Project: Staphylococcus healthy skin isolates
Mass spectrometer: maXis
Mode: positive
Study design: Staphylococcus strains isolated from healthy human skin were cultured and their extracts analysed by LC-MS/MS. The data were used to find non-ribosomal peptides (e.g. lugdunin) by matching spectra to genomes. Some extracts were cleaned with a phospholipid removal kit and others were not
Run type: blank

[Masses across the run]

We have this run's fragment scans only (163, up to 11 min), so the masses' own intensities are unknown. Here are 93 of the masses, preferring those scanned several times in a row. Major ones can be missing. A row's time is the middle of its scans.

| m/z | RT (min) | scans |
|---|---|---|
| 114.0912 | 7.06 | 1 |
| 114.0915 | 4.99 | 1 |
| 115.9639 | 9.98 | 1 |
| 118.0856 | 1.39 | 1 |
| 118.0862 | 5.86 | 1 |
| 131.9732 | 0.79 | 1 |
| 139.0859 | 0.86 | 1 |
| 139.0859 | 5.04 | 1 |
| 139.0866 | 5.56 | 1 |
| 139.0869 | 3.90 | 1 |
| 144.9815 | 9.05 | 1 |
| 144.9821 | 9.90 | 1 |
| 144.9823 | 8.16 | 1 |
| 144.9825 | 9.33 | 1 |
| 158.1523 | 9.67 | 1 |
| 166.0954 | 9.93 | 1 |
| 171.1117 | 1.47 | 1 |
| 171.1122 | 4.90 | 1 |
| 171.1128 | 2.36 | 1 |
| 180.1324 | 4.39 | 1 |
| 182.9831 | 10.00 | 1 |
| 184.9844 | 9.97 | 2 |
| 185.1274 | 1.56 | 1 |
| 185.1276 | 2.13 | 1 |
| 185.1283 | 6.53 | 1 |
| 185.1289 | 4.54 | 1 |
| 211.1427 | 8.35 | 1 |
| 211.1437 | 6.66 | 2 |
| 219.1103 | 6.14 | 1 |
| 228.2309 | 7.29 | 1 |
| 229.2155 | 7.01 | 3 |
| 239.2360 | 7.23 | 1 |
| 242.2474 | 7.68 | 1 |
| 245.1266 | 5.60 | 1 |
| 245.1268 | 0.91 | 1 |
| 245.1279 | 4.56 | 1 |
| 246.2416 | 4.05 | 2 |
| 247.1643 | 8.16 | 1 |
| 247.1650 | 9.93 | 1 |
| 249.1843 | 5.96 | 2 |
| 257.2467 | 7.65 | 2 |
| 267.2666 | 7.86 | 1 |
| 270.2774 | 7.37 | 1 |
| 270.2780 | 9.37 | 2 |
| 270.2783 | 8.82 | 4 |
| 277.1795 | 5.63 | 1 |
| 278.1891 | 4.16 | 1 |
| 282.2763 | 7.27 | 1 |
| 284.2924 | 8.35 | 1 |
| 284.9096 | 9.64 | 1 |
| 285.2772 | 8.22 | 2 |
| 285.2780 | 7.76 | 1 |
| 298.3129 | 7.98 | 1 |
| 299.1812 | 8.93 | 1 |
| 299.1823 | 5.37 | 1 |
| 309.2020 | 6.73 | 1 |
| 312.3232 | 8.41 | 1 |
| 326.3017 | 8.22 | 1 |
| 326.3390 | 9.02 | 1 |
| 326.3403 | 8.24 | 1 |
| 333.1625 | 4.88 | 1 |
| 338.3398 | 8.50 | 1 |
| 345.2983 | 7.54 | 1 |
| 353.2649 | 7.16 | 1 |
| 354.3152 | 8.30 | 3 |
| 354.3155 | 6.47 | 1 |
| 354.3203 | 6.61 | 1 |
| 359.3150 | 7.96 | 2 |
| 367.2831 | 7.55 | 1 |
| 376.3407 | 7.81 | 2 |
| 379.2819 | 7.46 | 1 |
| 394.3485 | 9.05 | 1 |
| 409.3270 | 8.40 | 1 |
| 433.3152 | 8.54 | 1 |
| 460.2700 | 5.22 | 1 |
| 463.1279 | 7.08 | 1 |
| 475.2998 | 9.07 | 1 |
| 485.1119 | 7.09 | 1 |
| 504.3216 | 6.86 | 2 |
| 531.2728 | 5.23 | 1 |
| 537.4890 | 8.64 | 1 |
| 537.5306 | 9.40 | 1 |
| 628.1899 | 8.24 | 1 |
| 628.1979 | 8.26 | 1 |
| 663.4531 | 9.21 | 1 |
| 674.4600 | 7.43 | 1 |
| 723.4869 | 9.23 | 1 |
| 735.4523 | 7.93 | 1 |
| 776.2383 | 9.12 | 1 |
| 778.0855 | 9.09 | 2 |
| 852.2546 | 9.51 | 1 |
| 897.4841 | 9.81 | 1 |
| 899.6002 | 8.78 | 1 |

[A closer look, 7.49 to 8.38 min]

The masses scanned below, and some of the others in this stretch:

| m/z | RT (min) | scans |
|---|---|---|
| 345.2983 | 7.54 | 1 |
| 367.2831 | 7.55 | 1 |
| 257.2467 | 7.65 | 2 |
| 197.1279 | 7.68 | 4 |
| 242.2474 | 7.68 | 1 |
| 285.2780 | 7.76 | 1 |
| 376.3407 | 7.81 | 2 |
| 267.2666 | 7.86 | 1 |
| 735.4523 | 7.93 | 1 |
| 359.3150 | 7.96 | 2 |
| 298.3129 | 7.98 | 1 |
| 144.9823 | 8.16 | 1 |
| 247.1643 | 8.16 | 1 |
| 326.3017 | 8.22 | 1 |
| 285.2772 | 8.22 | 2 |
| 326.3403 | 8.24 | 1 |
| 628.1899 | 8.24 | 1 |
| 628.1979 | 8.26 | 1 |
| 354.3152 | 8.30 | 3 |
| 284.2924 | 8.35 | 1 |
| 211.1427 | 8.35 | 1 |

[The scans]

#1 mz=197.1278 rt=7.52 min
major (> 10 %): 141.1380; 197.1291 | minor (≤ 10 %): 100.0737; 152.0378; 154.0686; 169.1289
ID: C10H17N2O2+; most likely C10H16N2O2 as [M+H]+. No structure assigned. Confidence 0.75.
Annotated peaks: 100.0737: C5H10NO+ (loss of C5H7NO); 141.1380: C8H17N2+ (loss of C2O2); 197.1291: C10H17N2O2+ precursor
Candidates for C10H16N2O2 [M+H]+, with the chance of each: 0.22 CCCC1NC(=O)C2CCCN2C1=O; 0.78 none of these

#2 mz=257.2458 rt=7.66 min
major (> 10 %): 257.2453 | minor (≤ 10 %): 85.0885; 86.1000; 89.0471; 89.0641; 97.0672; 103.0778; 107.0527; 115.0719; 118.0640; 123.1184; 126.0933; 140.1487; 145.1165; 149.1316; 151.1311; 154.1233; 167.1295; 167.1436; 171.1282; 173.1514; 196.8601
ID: Tentative composition C16H33O2+. A better scan would help confirm this.

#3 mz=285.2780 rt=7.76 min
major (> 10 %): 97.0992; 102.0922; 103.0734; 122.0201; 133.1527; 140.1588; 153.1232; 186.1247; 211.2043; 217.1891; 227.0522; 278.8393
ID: Composition C18H37O2+; not identified further. A better scan would help confirm this.

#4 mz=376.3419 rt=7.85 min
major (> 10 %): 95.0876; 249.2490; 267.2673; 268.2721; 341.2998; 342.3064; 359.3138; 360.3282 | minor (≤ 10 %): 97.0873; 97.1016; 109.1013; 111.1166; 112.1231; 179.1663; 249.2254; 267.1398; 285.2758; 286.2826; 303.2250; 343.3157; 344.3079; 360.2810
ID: Composition C21H46NO4+; not identified further. A better scan would help confirm this.

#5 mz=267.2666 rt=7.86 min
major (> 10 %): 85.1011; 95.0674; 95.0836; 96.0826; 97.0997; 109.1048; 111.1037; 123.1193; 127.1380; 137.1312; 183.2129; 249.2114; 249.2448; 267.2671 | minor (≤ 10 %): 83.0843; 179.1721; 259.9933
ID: Composition C18H35O+; not identified further. Much of the strong signal is not assigned to this ion.

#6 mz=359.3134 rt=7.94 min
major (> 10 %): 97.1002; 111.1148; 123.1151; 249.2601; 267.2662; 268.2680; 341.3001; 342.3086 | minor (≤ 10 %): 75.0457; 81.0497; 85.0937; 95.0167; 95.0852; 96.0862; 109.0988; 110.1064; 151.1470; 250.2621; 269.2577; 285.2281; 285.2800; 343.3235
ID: Likely the lipid MG 18:0 (C21H42O4, [M+H]+). Confidence 0.73.
Annotated peaks: 75.0457: C3H7O2+; 95.0852: C7H11+; 97.1002: C7H13+; 111.1148: C8H15+; 123.1151: C9H15+; 151.1470: C11H19+; 249.2601: C18H33+; 267.2662: C18H35O+ (loss of C3H8O3); 285.2800: C18H37O2+ (loss of C3H6O2)

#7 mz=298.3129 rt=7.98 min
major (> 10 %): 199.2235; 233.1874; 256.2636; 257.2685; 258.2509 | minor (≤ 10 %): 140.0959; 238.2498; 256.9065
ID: C19H40NO+; most likely C19H39NO as [M+H]+. No structure assigned. A better scan would help confirm this. Confidence 0.80.
Annotated peaks: 238.2498: C16H32N+ (loss of C3H8O); 256.2636: C16H34NO+ (loss of C3H6)

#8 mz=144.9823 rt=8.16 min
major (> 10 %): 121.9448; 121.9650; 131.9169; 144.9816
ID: Tentative composition C5H2N2NaS+. A better scan would help confirm this. Much of the strong signal is not assigned to this ion.

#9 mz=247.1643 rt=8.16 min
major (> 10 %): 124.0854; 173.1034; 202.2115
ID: Tentative composition C12H19N6+. A better scan would help confirm this. Confidence 0.80.
Annotated peaks: 124.0854: C6H10N3+

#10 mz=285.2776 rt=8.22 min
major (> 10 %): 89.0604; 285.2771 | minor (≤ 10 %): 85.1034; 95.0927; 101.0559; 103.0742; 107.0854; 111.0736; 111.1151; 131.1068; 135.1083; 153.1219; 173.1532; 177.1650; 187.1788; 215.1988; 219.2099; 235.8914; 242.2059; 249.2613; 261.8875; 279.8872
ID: C18H37O2+; most likely C18H36O2 as [M+H]+. No structure assigned.

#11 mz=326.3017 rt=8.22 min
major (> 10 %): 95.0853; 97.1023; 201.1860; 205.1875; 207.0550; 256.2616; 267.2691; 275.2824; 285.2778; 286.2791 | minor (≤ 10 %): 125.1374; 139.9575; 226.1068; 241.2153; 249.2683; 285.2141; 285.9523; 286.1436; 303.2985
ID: Tentative composition C20H40NO2+. Confidence 0.76.
Annotated peaks: 95.0853: C7H11+; 97.1023: C7H13+; 201.1860: C12H25O2+; 241.2153: C15H29O2+ (loss of C5H11N); 256.2616: C16H34NO+ (loss of C4H6O); 267.2691: C18H35O+ (loss of C2H5NO); 285.2778: C18H37O2+ (loss of C2H3N)

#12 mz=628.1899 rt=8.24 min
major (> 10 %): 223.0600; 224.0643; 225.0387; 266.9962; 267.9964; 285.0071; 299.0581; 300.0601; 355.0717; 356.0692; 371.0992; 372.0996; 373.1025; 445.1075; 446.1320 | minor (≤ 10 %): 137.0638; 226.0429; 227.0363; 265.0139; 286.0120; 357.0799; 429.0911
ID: Tentative composition C27H34NO16+. Confidence 0.83.
Annotated peaks: 223.0600: C11H11O5+; 225.0387: C10H9O6+; 266.9962: C7H7O11+; 285.0071: C7H9O12+; 356.0692: C7H18NO15+; 357.0799: C15H17O10+; 371.0992: C16H19O10+; 446.1320: C18H24NO12+

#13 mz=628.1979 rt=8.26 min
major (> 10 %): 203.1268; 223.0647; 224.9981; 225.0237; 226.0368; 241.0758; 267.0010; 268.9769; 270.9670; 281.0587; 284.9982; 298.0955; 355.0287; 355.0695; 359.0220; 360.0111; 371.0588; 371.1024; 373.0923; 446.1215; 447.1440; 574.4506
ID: Reads as siloxane background ion. A better scan would help confirm this. Confidence 0.90.

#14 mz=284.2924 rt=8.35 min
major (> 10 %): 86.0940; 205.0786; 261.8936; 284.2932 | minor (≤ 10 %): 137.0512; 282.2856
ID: Tentative composition C18H38NO+.

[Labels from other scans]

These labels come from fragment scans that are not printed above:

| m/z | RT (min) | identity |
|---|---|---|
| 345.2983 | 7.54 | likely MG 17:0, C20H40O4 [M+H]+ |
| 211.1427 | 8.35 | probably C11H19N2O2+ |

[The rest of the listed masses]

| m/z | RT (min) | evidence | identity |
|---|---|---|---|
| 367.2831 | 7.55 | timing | probably [M+Na]+ of the molecule that gives 345.2983 (likely MG 17:0) |
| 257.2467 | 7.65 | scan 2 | tentatively C16H33O2+ |
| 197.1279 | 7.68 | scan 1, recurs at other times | probably C10H16N2O2 [M+H]+ (perhaps background, or a peak's tail) |
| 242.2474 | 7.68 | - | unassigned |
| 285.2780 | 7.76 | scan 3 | probably C18H37O2+ |
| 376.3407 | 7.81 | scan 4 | probably C21H46NO4+ |
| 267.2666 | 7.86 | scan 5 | probably C18H35O+ (the spectrum may be mixed) |
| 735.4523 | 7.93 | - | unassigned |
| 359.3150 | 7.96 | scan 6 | likely MG 18:0, C21H42O4 [M+H]+ |
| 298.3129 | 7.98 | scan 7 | probably C19H39NO [M+H]+ |
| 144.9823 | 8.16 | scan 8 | tentatively C5H2N2NaS+ (the spectrum may be mixed) |
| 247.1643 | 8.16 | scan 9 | tentatively C12H19N6+ |
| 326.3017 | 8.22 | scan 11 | tentatively C20H40NO2+ |
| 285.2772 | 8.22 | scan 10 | probably C18H36O2 [M+H]+ |
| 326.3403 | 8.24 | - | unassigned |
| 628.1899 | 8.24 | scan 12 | tentatively C27H34NO16+ |
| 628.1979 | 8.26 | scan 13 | probably a siloxane background ion |
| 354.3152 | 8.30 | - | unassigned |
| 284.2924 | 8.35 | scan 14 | tentatively C18H38NO+ |

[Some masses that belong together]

- At 7.54 min, 2 masses probably come from one molecule, likely MG 17:0 (C20H40O4): 345.2983 [M+H]+ and 367.2831 [M+Na]+.